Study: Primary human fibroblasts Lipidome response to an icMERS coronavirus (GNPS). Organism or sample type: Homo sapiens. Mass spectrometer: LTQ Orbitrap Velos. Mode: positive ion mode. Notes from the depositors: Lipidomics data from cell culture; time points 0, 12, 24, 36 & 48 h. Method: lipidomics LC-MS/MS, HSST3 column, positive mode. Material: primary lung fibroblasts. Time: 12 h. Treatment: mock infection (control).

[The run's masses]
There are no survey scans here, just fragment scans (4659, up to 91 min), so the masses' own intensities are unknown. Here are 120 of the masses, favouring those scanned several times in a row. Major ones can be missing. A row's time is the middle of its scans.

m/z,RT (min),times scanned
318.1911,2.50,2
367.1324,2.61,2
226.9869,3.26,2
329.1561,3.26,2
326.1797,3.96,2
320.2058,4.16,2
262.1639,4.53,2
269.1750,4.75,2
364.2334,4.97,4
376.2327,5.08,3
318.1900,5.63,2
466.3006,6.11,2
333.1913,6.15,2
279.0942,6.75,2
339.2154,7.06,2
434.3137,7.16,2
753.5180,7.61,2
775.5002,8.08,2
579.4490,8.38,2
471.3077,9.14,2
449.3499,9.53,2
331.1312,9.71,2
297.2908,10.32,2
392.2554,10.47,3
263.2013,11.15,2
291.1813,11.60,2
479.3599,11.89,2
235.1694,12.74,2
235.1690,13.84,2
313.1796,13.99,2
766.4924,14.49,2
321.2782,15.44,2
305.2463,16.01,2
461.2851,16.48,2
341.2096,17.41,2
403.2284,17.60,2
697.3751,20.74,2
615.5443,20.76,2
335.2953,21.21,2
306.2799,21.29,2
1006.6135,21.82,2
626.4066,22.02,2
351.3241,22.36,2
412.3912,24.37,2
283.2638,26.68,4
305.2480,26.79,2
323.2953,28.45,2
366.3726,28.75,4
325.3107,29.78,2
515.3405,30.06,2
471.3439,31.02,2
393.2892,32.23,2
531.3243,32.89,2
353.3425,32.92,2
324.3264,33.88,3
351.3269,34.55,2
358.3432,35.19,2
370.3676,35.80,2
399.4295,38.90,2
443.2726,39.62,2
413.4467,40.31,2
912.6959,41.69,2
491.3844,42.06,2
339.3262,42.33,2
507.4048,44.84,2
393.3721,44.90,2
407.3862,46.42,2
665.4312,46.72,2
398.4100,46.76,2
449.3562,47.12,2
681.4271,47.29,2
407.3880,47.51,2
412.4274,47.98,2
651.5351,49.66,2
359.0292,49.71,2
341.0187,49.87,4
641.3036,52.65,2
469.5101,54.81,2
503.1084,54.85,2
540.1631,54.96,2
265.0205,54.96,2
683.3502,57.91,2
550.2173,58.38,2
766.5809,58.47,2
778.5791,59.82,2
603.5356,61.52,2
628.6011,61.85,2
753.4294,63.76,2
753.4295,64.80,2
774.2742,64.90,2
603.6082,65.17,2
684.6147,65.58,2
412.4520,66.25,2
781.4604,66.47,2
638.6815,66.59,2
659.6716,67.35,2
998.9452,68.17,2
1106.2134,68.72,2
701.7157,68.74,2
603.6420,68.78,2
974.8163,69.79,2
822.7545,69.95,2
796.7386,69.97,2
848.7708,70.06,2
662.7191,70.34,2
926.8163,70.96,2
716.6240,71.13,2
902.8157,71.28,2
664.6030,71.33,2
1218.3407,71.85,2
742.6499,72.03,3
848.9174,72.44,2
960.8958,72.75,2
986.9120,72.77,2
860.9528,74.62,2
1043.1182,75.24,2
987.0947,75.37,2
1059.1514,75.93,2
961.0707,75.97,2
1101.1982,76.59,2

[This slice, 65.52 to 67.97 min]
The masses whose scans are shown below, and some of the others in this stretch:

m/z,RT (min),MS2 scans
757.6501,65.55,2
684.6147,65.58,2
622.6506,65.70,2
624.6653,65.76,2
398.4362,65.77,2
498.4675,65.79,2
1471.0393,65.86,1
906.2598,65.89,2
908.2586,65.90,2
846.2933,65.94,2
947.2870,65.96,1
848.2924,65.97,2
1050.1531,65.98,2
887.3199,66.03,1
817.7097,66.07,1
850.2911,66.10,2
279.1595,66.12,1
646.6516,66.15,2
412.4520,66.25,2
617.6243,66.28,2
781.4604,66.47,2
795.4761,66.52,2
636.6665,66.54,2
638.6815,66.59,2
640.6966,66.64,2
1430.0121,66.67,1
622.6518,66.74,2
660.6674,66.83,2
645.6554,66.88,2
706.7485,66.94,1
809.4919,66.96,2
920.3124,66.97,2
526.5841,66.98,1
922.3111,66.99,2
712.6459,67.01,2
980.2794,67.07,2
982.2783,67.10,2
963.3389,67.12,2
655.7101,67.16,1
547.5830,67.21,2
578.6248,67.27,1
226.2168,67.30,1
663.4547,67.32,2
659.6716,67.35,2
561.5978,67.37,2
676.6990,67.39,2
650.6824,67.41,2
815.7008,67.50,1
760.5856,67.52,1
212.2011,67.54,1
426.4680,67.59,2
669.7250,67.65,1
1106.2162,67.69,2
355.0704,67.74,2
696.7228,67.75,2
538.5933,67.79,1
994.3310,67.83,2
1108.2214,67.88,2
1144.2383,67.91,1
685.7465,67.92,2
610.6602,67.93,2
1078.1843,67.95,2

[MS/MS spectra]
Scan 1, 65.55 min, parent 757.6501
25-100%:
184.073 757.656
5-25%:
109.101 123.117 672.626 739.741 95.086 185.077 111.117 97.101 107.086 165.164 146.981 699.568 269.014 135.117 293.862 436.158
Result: By mass alone: 165.164 C12H21+, 135.117 C10H15+, 123.117 C9H15+, 111.117 C8H15+, 109.101 C8H13+, 107.086 C8H11+, 97.101 C7H13+, 95.086 C7H11+.

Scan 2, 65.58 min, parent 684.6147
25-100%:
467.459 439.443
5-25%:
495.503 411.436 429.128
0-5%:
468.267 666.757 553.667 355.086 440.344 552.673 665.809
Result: The ion is C41H82NO6+. A better scan would help confirm this. Much of the strong signal is not assigned to this ion.

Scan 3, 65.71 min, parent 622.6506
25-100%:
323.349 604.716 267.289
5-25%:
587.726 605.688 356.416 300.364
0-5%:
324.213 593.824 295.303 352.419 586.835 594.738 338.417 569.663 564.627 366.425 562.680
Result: Ion formula probably C41H84NO2+. A better scan would help confirm this.

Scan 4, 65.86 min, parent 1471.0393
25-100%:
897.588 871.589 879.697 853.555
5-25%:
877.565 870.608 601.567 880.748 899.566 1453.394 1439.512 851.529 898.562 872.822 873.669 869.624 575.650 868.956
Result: Ion formula probably C81H150NO17P2+. A better scan would help confirm this. Much of the strong signal is not assigned to this ion.

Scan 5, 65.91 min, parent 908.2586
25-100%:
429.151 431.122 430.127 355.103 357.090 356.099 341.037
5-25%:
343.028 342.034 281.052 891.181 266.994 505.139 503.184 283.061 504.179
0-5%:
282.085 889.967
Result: Reads as siloxane background ion. A better scan would help confirm this. (p = 0.93)

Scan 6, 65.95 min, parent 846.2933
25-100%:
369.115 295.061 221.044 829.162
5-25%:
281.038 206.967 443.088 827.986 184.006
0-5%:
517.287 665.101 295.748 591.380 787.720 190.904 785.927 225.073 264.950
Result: Reads as siloxane background ion. A better scan would help confirm this. (p = 0.93)

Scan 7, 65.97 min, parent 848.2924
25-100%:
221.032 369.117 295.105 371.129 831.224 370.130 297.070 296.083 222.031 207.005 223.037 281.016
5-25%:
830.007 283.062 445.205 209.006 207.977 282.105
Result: Reads as siloxane background ion. A better scan would help confirm this. (p = 0.93)

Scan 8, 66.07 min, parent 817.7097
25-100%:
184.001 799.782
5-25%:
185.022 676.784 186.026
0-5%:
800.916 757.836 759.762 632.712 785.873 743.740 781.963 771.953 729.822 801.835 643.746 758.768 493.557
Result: Ion formula probably C47H96N2O6P+. The selected precursor is its M+2 isotope peak. (p = 0.53)

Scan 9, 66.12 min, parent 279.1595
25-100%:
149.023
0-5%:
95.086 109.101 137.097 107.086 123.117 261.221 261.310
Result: Tentatively Dibutyl phthalate, CCCCOC(=O)c1ccccc1C(=O)OCCCC or a related isomer (C16H22O4, [M+H]+). (p = 0.52). Class: Benzene and substituted derivatives.
Fragment ions: 149.023 C8H5O3+

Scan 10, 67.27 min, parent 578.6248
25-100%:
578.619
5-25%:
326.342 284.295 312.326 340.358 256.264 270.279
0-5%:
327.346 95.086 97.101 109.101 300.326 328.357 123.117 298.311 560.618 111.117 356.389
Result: Tentatively N-octadecylhenicosanamide, CCCCCCCCCCCCCCCCCCCCC(=O)NCCCCCCCCCCCCCCCCCC or a related isomer (C39H79NO, [M+H]+). (p = 0.53). Class: Fatty Acyls.
Possible structures for C39H79NO [M+H]+ (probability): N-octadecylhenicosanamide, CCCCCCCCCCCCCCCCCCCCC(=O)NCCCCCCCCCCCCCCCCCC (0.24); CCCCCCCCCCCCCCCCCCCCCC(=O)NCCCCCCCCCCCCCCCCC (in silico) (0.03); CCCCCCCCCCCCCCCCCCCCCCNC(=O)CCCCCCCCCCCCCCCC (in silico) (0.03); none of these (0.70)
Fragment ions: 95.086 C7H11+; 97.101 C7H13+; 109.101 C8H13+; 111.117 C8H15+; 123.117 C9H15+; 256.264 C16H34NO+; 270.279 C17H36NO+; 284.295 C18H38NO+; 298.311 C19H40NO+; 300.326 C19H42NO+; 312.326 C20H42NO+; 326.342 C21H44NO+; 328.357 C21H46NO+; 340.358 C22H46NO+; 356.389 C23H50NO+; 578.619 C39H80NO+ precursor

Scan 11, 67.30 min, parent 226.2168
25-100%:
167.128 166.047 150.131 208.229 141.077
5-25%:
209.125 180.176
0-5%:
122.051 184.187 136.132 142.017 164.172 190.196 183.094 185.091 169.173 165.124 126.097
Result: Ion formula probably C14H28NO+. A better scan would help confirm this. Much of the strong signal is not assigned to this ion.

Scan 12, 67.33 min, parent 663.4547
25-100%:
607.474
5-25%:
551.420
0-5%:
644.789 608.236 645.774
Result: The ion is C42H64O4P+. A better scan would help confirm this.

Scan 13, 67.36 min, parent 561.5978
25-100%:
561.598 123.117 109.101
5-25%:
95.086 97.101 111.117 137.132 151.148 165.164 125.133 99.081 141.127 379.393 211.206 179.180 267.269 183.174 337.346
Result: Ion formula probably C39H77O+. (p = 0.57).
Possible structures for C39H76O [M+H]+ (probability): nonatriacont-30-en-2-one, CCCCCCCCC=CCCCCCCCCCCCCCCCCCCCCCCCCCCCC(C)=O (0.35); none of these (0.65)
Fragment ions: 95.086 C7H11+; 97.101 C7H13+; 99.081 C6H11O+; 109.101 C8H13+; 111.117 C8H15+; 123.117 C9H15+; 125.133 C9H17+; 137.132 C10H17+; 141.127 C9H17O+; 151.148 C11H19+; 165.164 C12H21+; 179.180 C13H23+; 183.174 C12H23O+; 211.206 C14H27O+; 267.269 C18H35O+; 337.346 C23H45O+; 379.393 C26H51O+; 561.598 C39H77O+ precursor

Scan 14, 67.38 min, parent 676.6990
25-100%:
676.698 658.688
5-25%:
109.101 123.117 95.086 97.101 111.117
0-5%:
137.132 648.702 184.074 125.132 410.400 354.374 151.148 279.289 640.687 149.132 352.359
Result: Formula only (level 4): ion C45H90NO2+; adduct uncertain.
Fragment ions: 95.086 C7H11+; 97.101 C7H13+; 109.101 C8H13+; 111.117 C8H15+; 123.117 C9H15+; 125.132 C9H17+; 137.132 C10H17+; 149.132 C11H17+; 151.148 C11H19+; 352.359 C23H46NO+; 354.374 C23H48NO+; 410.400 C26H52NO2+; 648.702 C44H90NO+ (CO lost); 658.688 C45H88NO+ (H2O lost); 676.698 C45H90NO2+ precursor

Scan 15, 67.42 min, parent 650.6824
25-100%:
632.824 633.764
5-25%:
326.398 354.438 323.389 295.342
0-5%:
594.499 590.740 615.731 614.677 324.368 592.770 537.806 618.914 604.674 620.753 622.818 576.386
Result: Ion formula probably C43H88NO2+. A better scan would help confirm this.

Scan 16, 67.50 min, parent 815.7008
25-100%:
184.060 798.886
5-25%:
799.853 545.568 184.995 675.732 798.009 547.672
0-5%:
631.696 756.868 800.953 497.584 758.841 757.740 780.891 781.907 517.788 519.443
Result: Ion formula probably C47H96N2O6P+.

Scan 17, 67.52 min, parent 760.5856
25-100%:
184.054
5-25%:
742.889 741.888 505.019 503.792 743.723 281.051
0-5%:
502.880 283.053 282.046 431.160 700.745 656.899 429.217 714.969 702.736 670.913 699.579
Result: Tentatively the lipid PC 34:1 (C42H82NO8P, [M+H]+). (p = 0.65)

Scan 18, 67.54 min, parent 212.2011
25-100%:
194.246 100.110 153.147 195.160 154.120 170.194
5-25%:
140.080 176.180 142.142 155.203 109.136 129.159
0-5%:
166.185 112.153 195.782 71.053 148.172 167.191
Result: Ion formula probably C13H26NO+. Much of the strong signal is not assigned to this ion.

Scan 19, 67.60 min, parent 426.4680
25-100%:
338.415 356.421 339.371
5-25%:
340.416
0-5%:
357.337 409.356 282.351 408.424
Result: The ion is C28H60NO+. A better scan would help confirm this. Much of the strong signal is not assigned to this ion.

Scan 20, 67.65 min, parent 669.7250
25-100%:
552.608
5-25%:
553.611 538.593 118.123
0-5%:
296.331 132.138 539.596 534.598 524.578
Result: Reads as inorganic or metal-containing ion. A better scan would help confirm this. (p = 0.77)

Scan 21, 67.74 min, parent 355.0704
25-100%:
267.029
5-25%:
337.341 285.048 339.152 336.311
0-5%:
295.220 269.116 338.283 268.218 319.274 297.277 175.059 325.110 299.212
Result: Reads as siloxane background ion. A better scan would help confirm this. (p = 0.93)

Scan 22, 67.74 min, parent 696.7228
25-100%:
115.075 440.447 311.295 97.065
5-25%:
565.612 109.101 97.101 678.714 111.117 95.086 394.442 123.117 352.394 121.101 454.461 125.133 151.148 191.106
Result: Precursor loses H2O to 678.714. Tentative formulas, best first: C45H94NO3+ 0.78. If right, neutral C45H93NO3, [M+H]+. Under C45H94NO3+: assigned ions: 678.714 C45H92NO2+, 454.461 C29H60NO2+, 440.447 C28H58NO2+, 394.442 C27H56N+, 352.394 C24H50N+, 311.295 C20H39O2+, 151.148 C11H19+, 125.133 C9H17+, 123.117 C9H15+, 121.101 C9H13+, 115.075 C6H11O2+, 111.117 C8H15+, 109.101 C8H13+, 97.101 C7H13+, 97.065 C6H9O+, 95.086 C7H11+.

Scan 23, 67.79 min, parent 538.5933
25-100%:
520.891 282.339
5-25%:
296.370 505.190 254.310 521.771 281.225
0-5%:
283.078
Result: Ion formula probably C36H76NO+. A better scan would help confirm this.

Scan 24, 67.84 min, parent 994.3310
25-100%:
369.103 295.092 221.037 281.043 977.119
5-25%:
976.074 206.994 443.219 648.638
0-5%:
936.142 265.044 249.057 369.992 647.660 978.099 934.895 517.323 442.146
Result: Reads as siloxane background ion. A better scan would help confirm this. (p = 0.93)

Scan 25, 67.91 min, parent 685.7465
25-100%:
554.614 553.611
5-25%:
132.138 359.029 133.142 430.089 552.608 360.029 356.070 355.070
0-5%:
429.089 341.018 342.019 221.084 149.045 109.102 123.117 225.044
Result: Reads as inorganic or metal-containing ion. A better scan would help confirm this. (p = 0.78)

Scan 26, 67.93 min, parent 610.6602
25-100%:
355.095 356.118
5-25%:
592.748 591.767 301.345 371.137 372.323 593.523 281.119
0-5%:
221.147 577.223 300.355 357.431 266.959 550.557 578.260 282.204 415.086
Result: Reads as siloxane background ion. A better scan would help confirm this. (p = 0.93)

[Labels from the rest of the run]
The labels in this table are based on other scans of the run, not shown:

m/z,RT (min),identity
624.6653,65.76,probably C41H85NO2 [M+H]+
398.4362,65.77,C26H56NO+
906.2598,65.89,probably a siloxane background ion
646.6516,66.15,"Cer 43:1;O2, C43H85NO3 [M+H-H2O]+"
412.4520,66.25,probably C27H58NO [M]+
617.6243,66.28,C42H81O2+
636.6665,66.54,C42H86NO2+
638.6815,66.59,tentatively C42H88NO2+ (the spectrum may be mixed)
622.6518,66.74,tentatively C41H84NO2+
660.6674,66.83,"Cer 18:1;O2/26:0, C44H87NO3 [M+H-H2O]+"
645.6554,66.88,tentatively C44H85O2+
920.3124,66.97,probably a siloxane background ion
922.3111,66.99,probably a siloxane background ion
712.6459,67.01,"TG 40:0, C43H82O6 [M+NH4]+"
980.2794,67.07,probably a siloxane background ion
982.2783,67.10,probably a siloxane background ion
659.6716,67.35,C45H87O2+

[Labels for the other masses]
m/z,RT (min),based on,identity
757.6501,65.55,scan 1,unknown
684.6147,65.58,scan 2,probably C41H82NO6+ (the spectrum may be mixed)
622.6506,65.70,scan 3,tentatively C41H84NO2+
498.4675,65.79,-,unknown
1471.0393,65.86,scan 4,tentatively C81H150NO17P2+ (the spectrum may be mixed)
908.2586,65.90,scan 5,probably a siloxane background ion
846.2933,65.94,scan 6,probably a siloxane background ion
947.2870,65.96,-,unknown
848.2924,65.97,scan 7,probably a siloxane background ion
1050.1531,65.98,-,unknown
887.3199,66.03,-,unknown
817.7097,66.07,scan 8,perhaps an isotope peak of C47H96N2O6P+
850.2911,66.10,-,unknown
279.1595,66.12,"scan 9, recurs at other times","tentatively Dibutyl phthalate or an isomer, C16H22O4 [M+H]+, usually a lab contaminant (perhaps background, or a peak's tail)"
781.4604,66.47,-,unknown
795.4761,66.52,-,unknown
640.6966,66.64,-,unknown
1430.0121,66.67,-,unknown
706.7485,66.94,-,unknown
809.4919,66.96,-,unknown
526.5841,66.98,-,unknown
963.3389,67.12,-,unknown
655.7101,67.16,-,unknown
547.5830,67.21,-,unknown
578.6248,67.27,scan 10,"tentatively N-octadecylhenicosanamide or an isomer, C39H79NO [M+H]+"
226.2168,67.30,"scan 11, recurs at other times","tentatively C14H28NO+ (the spectrum may be mixed) (perhaps background, or a peak's tail)"
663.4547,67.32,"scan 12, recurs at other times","probably C42H64O4P+ (perhaps background, or a peak's tail)"
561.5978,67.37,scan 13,tentatively C39H77O+
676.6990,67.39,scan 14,C45H90NO2+
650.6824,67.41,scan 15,tentatively C43H88NO2+
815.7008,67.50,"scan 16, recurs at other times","tentatively C47H96N2O6P+ (perhaps background, or a peak's tail)"
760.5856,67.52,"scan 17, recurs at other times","tentatively PC 34:1, C42H82NO8P [M+H]+ (perhaps background, or a peak's tail)"
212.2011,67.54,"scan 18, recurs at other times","tentatively C13H26NO+ (the spectrum may be mixed) (perhaps background, or a peak's tail)"
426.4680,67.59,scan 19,probably C28H60NO+ (the spectrum may be mixed)
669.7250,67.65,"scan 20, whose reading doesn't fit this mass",unknown
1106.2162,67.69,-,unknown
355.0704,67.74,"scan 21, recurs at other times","probably a siloxane background ion (perhaps background, or a peak's tail)"
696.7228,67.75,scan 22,unknown
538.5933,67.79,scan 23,tentatively C36H76NO+
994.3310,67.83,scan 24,probably a siloxane background ion
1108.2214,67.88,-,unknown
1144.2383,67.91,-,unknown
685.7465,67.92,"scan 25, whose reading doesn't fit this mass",unknown
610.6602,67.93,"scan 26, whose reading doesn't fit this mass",unknown
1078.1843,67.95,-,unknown